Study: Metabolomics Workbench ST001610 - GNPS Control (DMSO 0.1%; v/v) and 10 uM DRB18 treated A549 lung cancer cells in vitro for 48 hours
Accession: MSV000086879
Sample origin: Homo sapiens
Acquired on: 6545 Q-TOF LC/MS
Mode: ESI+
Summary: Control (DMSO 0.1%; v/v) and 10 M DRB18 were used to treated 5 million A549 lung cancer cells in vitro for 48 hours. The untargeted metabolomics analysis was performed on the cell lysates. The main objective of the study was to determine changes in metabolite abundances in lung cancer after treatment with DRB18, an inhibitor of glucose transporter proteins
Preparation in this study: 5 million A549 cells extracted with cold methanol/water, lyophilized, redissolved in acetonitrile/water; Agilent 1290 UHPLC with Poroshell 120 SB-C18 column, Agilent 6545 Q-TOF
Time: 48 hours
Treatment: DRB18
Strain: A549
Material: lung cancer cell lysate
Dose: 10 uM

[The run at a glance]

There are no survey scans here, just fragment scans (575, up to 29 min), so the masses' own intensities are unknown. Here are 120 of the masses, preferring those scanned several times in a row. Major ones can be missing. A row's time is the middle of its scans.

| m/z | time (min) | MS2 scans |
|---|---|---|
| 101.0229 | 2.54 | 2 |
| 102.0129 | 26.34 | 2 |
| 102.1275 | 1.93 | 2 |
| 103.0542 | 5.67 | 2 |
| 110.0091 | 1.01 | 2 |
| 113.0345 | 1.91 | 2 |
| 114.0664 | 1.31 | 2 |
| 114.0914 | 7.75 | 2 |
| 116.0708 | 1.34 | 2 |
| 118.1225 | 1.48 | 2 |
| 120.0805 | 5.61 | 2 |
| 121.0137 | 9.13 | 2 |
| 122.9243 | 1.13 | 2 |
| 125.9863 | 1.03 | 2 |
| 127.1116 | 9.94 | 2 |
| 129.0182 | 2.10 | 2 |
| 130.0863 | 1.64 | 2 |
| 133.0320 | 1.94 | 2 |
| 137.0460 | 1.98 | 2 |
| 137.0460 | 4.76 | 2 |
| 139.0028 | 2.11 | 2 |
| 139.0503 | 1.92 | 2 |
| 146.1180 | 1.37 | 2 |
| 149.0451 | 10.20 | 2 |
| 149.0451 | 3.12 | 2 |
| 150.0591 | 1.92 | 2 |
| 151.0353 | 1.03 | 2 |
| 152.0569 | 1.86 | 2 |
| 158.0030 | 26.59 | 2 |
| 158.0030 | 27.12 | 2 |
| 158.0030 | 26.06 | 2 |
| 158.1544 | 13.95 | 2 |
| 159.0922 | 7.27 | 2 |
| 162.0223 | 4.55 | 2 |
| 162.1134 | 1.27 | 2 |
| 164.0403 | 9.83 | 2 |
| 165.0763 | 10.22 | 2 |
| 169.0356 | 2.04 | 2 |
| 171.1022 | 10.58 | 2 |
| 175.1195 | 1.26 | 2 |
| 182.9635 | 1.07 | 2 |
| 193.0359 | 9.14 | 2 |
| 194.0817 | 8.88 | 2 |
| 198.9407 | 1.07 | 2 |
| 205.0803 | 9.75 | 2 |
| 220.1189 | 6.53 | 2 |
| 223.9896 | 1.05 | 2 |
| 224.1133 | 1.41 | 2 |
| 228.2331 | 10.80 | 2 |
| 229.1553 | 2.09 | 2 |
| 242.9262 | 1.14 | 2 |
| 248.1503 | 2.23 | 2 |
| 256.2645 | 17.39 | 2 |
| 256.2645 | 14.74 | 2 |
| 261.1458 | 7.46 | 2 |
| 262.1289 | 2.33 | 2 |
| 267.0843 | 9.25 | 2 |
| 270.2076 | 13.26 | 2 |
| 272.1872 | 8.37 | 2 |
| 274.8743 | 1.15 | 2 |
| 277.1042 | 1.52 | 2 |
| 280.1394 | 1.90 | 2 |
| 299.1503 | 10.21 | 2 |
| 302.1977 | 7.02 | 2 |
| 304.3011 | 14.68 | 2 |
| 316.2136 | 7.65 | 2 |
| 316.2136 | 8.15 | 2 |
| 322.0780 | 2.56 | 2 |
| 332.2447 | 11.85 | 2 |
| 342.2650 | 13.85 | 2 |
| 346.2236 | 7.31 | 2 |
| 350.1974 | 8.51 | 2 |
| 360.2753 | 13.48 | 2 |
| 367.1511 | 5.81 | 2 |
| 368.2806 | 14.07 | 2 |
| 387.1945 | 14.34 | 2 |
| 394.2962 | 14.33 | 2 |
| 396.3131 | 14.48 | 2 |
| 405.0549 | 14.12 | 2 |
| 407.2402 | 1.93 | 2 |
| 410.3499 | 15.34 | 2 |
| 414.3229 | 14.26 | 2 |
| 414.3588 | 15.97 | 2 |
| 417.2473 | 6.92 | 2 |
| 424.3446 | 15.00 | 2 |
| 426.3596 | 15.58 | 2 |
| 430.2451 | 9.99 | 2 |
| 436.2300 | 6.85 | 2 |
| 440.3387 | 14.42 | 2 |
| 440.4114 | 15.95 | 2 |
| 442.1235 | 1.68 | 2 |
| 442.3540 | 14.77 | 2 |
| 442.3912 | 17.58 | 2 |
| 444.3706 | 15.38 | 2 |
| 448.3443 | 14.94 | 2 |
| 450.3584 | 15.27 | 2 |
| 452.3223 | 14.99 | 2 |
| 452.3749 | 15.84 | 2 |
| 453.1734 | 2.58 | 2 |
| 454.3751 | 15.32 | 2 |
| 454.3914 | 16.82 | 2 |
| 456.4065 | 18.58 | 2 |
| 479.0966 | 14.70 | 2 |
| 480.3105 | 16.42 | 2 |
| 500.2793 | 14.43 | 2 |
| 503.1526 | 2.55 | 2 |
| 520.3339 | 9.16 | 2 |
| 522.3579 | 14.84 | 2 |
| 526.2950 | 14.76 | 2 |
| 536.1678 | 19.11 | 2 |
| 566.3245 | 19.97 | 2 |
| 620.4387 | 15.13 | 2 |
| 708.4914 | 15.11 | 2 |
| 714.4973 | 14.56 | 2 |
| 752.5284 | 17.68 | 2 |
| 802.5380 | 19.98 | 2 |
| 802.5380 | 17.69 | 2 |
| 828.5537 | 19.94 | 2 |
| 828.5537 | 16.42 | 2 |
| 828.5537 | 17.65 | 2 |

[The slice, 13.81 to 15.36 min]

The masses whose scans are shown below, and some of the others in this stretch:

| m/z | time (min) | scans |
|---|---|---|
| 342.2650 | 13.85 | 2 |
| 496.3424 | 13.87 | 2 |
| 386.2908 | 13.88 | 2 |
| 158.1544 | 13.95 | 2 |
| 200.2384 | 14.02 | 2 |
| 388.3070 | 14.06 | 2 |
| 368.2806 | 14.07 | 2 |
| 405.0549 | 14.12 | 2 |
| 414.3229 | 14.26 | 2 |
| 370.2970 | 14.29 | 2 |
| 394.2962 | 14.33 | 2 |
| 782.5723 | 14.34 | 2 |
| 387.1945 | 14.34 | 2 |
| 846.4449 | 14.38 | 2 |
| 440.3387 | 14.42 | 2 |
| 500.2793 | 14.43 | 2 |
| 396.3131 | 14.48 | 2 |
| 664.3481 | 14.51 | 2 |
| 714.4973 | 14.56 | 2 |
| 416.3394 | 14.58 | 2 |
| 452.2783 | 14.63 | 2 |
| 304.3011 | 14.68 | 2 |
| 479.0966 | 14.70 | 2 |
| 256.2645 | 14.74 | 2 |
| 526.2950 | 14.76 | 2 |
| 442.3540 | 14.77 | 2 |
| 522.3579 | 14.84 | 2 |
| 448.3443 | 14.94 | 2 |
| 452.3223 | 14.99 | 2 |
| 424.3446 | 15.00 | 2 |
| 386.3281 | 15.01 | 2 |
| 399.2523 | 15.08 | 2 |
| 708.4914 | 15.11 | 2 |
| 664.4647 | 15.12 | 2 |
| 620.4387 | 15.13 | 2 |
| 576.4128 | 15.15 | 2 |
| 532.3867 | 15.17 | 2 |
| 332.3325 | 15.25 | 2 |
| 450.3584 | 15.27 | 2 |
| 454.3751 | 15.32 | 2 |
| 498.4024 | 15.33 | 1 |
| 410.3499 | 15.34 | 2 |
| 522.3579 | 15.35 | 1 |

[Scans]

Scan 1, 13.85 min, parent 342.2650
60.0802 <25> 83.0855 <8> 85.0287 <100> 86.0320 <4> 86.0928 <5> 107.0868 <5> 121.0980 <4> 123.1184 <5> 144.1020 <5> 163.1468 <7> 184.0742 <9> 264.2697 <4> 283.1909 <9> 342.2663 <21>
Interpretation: [M+H]+ of CAR 12:1, C19H35NO4 (rule-based lipid annotation).
Assigned peaks:
  342.2663 = C19H36NO4+ (precursor)
  283.1909 = C16H27O4+ loss of C3H9N
  264.2697 = C18H34N+ loss of CH2O4
  144.1020 = C7H14NO2+
  85.0287 = C4H5O2+
  83.0855 = C6H11+
  60.0802 = C3H10N+

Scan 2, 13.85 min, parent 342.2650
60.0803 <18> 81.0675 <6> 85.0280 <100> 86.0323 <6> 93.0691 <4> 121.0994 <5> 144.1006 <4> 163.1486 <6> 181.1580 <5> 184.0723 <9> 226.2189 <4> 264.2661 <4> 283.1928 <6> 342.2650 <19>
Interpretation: The ion is C19H36NO4+. (p = 1.00). Class: Fatty Acyls.
Assigned peaks:
  342.2650 = C19H36NO4+ (precursor)
  181.1580 = C12H21O+
  163.1486 = C12H19+
  85.0280 = C4H5O2+
  60.0803 = C3H10N+

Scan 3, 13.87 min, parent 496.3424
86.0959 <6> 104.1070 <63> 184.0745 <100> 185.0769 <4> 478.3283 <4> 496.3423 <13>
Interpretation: Lipid: LPC 16:0 (C24H50NO7P, [M+H]+). Branching and the place of the chain on the backbone are not determined.
Assigned peaks:
  496.3423 = C24H51NO7P+ (precursor)
  478.3283 = C24H49NO6P+ loss of H2O
  104.1070 = C5H14NO+
  86.0959 = C5H12N+

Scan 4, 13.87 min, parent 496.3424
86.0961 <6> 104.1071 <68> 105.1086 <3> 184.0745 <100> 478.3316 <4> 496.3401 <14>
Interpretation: LPC 16:0, C24H50NO7P, [M+H]+; lysophosphatidylcholine by its class-specific fragments.
Assigned peaks:
  496.3401 = C24H51NO7P+ (precursor)
  104.1071 = C5H14NO+
  86.0961 = C5H12N+

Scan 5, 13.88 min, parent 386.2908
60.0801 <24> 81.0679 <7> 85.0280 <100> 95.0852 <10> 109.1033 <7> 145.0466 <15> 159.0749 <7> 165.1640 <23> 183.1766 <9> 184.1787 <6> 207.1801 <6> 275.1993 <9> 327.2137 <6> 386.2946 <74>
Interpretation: acylcarnitine; CAR 14:1;O; C21H39NO5; [M+H]+.
Assigned peaks:
  386.2946 = C21H40NO5+ (precursor)
  275.1993 = C18H27O2+
  165.1640 = C12H21+
  95.0852 = C7H11+
  85.0280 = C4H5O2+
  60.0801 = C3H10N+

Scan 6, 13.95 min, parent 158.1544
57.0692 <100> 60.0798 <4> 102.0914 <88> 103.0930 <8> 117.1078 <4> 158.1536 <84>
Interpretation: C9H20NO+; most likely C9H19NO as [M+H]+. No structure assigned. (p = 0.96).
Assigned peaks:
  158.1536 = C9H20NO+ (precursor)
  102.0914 = C5H12NO+ loss of C4H8
  60.0798 = C3H10N+ loss of C6H10O
  57.0692 = C4H9+

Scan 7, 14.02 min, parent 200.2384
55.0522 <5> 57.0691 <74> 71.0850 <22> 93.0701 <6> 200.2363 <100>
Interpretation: The ion is C13H30N+. (p = 1.00). Class: Organonitrogen compounds.
Assigned peaks:
  200.2363 = C13H30N+ (precursor)
  71.0850 = C5H11+
  57.0691 = C4H9+

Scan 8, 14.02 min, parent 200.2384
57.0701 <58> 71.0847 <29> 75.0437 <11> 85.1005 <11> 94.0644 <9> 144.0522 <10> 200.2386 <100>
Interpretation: The ion is C13H30N+. (p = 1.00). Class: Organonitrogen compounds.
Assigned peaks:
  200.2386 = C13H30N+ (precursor)
  85.1005 = C6H13+
  71.0847 = C5H11+
  57.0701 = C4H9+

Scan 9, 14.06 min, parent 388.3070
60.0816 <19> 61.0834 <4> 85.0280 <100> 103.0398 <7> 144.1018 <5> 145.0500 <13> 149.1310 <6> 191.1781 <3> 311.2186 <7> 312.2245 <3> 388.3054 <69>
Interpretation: Fragments are those of a acylcarnitine. Mass fits CAR 14:0;O, C21H41NO5, as [M+H]+.
Assigned peaks:
  388.3054 = C21H42NO5+ (precursor)
  145.0500 = C6H9O4+
  144.1018 = C7H14NO2+
  103.0398 = C4H7O3+
  85.0280 = C4H5O2+
  60.0816 = C3H10N+

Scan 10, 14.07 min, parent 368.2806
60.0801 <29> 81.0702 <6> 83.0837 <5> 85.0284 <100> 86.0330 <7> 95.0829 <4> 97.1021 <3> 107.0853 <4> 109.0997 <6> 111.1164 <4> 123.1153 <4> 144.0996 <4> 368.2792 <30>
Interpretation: The ion is C21H38NO4+. (p = 1.00). Class: Fatty Acyls.
Assigned peaks:
  368.2792 = C21H38NO4+ (precursor)
  85.0284 = C4H5O2+
  81.0702 = C6H9+
  60.0801 = C3H10N+

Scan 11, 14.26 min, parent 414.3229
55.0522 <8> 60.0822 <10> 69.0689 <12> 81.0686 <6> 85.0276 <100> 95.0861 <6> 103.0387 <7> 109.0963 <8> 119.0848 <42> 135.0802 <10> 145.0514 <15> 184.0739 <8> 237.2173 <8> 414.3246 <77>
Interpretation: CAR 16:1;O, C23H43NO5, [M+H]+; acylcarnitine by its class-specific fragments.
Assigned peaks:
  414.3246 = C23H44NO5+ (precursor)
  145.0514 = C9H7NO+•
  135.0802 = C9H11O+
  119.0848 = C9H11+
  103.0387 = C4H7O3+
  95.0861 = C7H11+
  85.0276 = C4H5O2+

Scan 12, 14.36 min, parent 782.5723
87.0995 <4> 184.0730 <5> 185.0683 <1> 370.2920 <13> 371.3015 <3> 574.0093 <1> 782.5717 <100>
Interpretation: Ion formula probably C44H81NO8P+.

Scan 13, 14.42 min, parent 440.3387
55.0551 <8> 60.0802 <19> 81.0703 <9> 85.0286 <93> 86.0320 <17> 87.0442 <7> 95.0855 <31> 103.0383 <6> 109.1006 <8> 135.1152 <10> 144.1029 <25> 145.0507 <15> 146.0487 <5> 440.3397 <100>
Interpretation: Fragments are those of a acylcarnitine. Mass fits CAR 18:2;O, C25H45NO5, as [M+H]+.
Assigned peaks:
  440.3397 = C25H46NO5+ (precursor)
  144.1029 = C7H14NO2+
  109.1006 = C8H13+
  103.0383 = C4H7O3+
  95.0855 = C7H11+
  87.0442 = C4H7O2+
  85.0286 = C4H5O2+
  81.0703 = C6H9+
  60.0802 = C3H10N+
  55.0551 = C4H7+

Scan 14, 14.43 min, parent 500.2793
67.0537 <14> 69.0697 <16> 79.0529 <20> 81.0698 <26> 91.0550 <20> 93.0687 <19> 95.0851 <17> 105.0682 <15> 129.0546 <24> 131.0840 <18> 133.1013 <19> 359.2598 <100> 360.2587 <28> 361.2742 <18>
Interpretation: Level 3: LPE 20:5 | C25H42NO7P | [M+H]+.
Assigned peaks:
  361.2742 = C23H37O3+
  359.2598 = C23H35O3+
  133.1013 = C10H13+
  129.0546 = C6H9O3+
  95.0851 = C7H11+
  91.0550 = C7H7+
  81.0698 = C6H9+
  69.0697 = C5H9+
  67.0537 = C5H7+

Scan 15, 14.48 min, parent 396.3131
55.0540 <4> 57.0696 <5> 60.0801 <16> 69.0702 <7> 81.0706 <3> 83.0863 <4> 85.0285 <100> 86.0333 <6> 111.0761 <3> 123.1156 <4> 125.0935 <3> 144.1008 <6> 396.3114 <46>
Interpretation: The ion is C23H42NO4+. (p = 1.00). Class: Fatty Acyls.
Assigned peaks:
  396.3114 = C23H42NO4+ (precursor)
  85.0285 = C4H5O2+
  69.0702 = C5H9+
  60.0801 = C3H10N+
  57.0696 = C4H9+

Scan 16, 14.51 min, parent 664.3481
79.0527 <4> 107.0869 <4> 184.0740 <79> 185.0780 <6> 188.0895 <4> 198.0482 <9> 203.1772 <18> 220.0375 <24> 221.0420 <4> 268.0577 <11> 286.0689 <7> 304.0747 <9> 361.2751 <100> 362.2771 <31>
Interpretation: Ion formula probably C31H55NO12P+. (p = 0.72).
Candidates for C31H54NO12P [M+H]+, with the chance of each:
  0.08 CCCCCC=CCC=CCC=CCC=CCCCC(=O)OC(CO)COP(=O)(O)OCCNCC1(O)OCC(O)C(O)C1O (in silico)
  0.03 CCCCCC=CCC=CCC=CCC=CCCCC(=O)OCC(O)COP(=O)(O)OCCNCC1(O)OCC(O)C(O)C1O (in silico)
  0.89 something else
Assigned peaks:
  361.2751 = C23H37O3+
  286.0689 = C8H17NO8P+
  268.0577 = C8H15NO7P+
  220.0375 = C7H11NO5P+
  184.0740 = C5H15NO4P+

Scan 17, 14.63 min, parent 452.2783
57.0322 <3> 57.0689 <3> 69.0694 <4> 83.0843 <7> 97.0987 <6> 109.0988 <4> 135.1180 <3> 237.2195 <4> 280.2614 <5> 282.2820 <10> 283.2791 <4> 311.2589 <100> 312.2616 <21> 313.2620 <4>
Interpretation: [M+H]+ of LPE 16:1, C21H42NO7P (rule-based lipid annotation). The chain is known only by its carbons and double bonds.
Assigned peaks:
  311.2589 = C19H35O3+
  69.0694 = C5H9+

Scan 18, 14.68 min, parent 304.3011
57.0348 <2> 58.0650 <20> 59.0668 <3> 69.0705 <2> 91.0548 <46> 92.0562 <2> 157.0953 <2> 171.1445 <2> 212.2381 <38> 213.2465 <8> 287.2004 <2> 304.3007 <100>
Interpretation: [M]+ of C21H38N: Benzododecinium, CCCCCCCCCCCC[N+](C)(C)Cc1ccccc1, or an isomer much like it. (p = 0.94).
Assigned peaks:
  304.3007 = C21H38N+ (precursor)
  212.2381 = C14H30N+ loss of C7H8
  91.0548 = C7H7+
  69.0705 = C5H9+
  58.0650 = C3H8N+

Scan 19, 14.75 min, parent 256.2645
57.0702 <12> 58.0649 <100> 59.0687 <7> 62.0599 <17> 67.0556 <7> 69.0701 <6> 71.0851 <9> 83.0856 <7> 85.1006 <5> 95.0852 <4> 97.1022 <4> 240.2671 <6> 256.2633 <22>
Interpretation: [M+H-H2O]+ of C16H35NO2; a weak lead is 2-hydroxy-N,N-dimethyltetradecan-1-amine oxide, CCCCCCCCCCCCC(O)C[N+](C)(C)[O-] or something close to it. (p = 0.60).
Assigned peaks:
  256.2633 = C16H34NO+ (precursor)
  95.0852 = C7H11+
  85.1006 = C6H13+
  83.0856 = C6H11+
  71.0851 = C5H11+
  69.0701 = C5H9+
  62.0599 = C2H8NO+
  58.0649 = C3H8N+
  57.0702 = C4H9+

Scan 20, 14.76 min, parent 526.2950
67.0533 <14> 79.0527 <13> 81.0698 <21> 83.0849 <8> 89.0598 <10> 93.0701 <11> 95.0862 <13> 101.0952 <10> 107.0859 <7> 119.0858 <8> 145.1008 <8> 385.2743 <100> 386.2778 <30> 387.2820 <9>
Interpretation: The ion is C27H45NO7P+. (p = 0.99). Class: Glycerophospholipids.
Assigned peaks:
  385.2743 = C25H37O3+
  145.1008 = C11H13+
  119.0858 = C9H11+
  107.0859 = C8H11+
  101.0952 = C6H13O+
  95.0862 = C7H11+
  93.0701 = C7H9+
  83.0849 = C6H11+
  81.0698 = C6H9+
  67.0533 = C5H7+

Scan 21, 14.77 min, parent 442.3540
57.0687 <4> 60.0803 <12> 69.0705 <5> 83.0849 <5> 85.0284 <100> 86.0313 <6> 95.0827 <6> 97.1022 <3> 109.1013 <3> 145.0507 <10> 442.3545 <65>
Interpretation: acylcarnitine; CAR 18:1;O; C25H47NO5; [M+H]+. The places of the oxygens and of any double bond are not determined.
Assigned peaks:
  442.3545 = C25H48NO5+ (precursor)
  85.0284 = C4H5O2+
  83.0849 = C6H11+
  69.0705 = C5H9+
  60.0803 = C3H10N+

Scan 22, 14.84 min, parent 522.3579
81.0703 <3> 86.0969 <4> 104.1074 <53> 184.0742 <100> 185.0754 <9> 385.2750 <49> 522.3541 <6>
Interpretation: lysophosphatidylcholine; LPC 18:1; C26H52NO7P; [M+H]+.
Assigned peaks:
  522.3541 = C26H53NO7P+ (precursor)
  385.2750 = C25H37O3+
  184.0742 = C5H15NO4P+
  104.1074 = C5H14NO+

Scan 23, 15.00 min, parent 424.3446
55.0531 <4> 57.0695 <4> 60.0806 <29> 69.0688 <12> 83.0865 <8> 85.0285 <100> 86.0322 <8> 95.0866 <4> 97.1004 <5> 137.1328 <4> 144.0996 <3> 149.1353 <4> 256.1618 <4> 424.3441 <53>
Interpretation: Tentative formulas, best first: C25H46NO4+, score 0.69. If right, neutral C25H45NO4, [M+H]+. Under C25H46NO4+: peaks explained: 137.1328 C10H17+, 97.1004 C7H13+, 85.0285 C4H5O2+, 83.0865 C6H11+, 60.0806 C3H10N+. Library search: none.

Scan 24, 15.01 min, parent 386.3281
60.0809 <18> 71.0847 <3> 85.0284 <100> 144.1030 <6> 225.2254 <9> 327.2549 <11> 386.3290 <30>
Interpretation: Lipid: CAR 15:0 (C22H43NO4, [M+H]+). The spectrum gives chain length, not branching or attachment site.
Assigned peaks:
  386.3290 = C22H44NO4+ (precursor)
  85.0284 = C4H5O2+
  60.0809 = C3H10N+

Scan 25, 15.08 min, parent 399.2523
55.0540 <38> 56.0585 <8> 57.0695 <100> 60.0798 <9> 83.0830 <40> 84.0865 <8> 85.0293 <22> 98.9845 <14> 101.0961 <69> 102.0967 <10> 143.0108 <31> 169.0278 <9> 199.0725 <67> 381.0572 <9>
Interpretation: C18H39O7P, seen as [M+H]+; assigned to Tri(butoxyethyl)phosphate, CCCCOCCOP(=O)(OCCOCCCC)OCCOCCCC. (p = 0.92). Class: Organic phosphoric acids and derivatives.
Candidates for C18H39O7P [M+H]+, with the chance of each:
  0.92 Tri(butoxyethyl)phosphate, CCCCOCCOP(=O)(OCCOCCCC)OCCOCCCC
  0.08 something else
Assigned peaks:
  199.0725 = C6H16O5P+
  143.0108 = C2H8O5P+
  101.0961 = C6H13O+ (*CCOCCCC)
  98.9845 = H4O4P+
  85.0293 = C4H5O2+
  57.0695 = C4H9+ (*CCCC)
  55.0540 = C4H7+

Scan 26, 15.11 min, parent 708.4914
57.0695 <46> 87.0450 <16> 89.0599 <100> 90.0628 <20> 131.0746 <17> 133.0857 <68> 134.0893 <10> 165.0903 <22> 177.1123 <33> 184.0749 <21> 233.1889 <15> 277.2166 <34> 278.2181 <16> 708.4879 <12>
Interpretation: The ion is C36H70NO12+. (p = 0.99). Class: Benzene and substituted derivatives.
Assigned peaks:
  708.4879 = C36H70NO12+ (precursor)
  277.2166 = C18H29O2+
  233.1889 = C16H25O+
  184.0749 = C12H10NO+
  177.1123 = C8H17O4+
  165.0903 = C10H13O2+
  133.0857 = C6H13O3+
  89.0599 = C4H9O2+
  87.0450 = C4H7O2+
  57.0695 = C4H9+

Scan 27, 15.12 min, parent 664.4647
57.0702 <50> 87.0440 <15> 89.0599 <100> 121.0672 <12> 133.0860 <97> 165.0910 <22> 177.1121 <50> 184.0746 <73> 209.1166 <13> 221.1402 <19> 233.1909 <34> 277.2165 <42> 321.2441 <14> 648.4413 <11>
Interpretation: Fragments with one fitting formula: 133.0860 C6H13O3+, 89.0599 C4H9O2+, 87.0440 C4H7O2+, 57.0702 C4H9+. No formula scored well. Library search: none.

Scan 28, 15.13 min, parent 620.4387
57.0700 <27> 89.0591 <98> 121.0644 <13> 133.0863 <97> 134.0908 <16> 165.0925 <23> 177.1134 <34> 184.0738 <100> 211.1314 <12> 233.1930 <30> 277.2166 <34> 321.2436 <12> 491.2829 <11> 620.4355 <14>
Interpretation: Fragments with one fitting formula: 133.0863 C6H13O3+, 89.0591 C4H9O2+, 57.0700 C4H9+. No formula scored well. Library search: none.

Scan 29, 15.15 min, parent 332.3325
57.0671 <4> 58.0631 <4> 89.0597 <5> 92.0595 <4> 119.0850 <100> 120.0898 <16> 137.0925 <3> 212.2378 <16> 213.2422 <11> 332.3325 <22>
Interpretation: Fragments with one fitting formula: 119.0850 C9H11+, 89.0597 C4H9O2+. Tentative formulas, best first: C23H42N+, score 0.27. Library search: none.

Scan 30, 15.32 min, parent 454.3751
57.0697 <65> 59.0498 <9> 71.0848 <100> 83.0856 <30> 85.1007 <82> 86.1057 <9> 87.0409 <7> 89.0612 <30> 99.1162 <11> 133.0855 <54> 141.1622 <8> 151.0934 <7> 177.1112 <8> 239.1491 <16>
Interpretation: C23H52NO7+; most likely C23H48O7 as [M+NH4]+. No structure assigned. (p = 0.96).
Candidates for C23H48O7 [M+NH4]+, with the chance of each:
  0.17 CCCCCCCCCCOCC(C)OCCOCCOCCOCCOCCO (in silico)
  0.83 something else
Assigned peaks:
  239.1491 = C10H23O6+
  177.1112 = C8H17O4+
  133.0855 = C6H13O3+
  99.1162 = C7H15+
  85.1007 = C6H13+
  83.0856 = C6H11+
  71.0848 = C5H11+
  59.0498 = C3H7O+
  57.0697 = C4H9+

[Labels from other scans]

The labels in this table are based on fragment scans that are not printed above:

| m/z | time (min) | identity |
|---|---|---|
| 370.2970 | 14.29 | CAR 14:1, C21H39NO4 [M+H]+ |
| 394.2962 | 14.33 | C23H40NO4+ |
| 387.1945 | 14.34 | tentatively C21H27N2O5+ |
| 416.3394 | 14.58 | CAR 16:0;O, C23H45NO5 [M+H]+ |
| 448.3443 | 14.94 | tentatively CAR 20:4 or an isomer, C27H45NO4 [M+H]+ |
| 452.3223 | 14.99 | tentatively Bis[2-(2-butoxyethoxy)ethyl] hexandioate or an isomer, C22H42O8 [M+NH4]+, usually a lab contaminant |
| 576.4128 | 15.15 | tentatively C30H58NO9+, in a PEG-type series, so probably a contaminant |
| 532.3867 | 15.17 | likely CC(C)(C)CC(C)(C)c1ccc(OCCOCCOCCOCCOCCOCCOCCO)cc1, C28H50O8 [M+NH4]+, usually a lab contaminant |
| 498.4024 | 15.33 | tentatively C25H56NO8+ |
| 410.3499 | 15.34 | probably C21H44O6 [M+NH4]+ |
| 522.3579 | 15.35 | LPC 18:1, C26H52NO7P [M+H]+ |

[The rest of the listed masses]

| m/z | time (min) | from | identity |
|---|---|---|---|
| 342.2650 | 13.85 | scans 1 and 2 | CAR 12:1, C19H35NO4 [M+H]+ |
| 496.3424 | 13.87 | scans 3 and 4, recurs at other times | LPC 16:0, C24H50NO7P [M+H]+ (perhaps background, or a peak's tail) |
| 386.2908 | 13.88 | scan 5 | CAR 14:1;O, C21H39NO5 [M+H]+ |
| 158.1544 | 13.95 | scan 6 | probably C9H19NO [M+H]+ |
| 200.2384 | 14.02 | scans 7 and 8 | C13H30N+ |
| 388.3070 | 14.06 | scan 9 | CAR 14:0;O, C21H41NO5 [M+H]+ |
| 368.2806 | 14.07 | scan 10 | C21H38NO4+ |
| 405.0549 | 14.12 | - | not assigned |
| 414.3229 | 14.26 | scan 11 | CAR 16:1;O, C23H43NO5 [M+H]+ |
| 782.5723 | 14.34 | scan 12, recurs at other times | tentatively C44H81NO8P+ (perhaps background, or a peak's tail) |
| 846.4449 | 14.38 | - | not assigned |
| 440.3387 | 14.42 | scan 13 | CAR 18:2;O, C25H45NO5 [M+H]+ |
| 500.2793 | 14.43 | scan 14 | LPE 20:5, C25H42NO7P [M+H]+ |
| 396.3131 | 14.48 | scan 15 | C23H42NO4+ |
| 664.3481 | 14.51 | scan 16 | tentatively C31H55NO12P+ |
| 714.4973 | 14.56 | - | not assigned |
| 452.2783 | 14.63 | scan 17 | LPE 16:1, C21H42NO7P [M+H]+ |
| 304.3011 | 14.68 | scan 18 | Benzododecinium or an isomer, C21H38N [M]+, usually a lab contaminant |
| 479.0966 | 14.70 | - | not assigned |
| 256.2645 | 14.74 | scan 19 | tentatively 2-hydroxy-N,N-dimethyltetradecan-1-amine oxide or an isomer, C16H35NO2 [M+H-H2O]+, usually a lab contaminant |
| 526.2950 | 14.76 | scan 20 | C27H45NO7P+ |
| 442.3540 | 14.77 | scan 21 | CAR 18:1;O, C25H47NO5 [M+H]+ |
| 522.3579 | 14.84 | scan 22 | LPC 18:1, C26H52NO7P [M+H]+ |
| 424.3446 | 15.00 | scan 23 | not assigned |
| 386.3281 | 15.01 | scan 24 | CAR 15:0, C22H43NO4 [M+H]+ |
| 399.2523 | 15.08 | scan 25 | Tri(butoxyethyl)phosphate, C18H39O7P [M+H]+, usually a lab contaminant |
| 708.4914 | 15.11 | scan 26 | C36H70NO12+, in a PEG-type series, so probably a contaminant |
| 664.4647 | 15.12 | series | likely an ethoxylated polymer, in a series 44.026 Da apart in neutral mass |
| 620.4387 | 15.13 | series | likely an ethoxylated polymer, in a series 44.026 Da apart in neutral mass |
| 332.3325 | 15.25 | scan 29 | not assigned |
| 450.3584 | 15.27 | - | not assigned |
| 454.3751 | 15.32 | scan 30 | probably C23H48O7 [M+NH4]+ |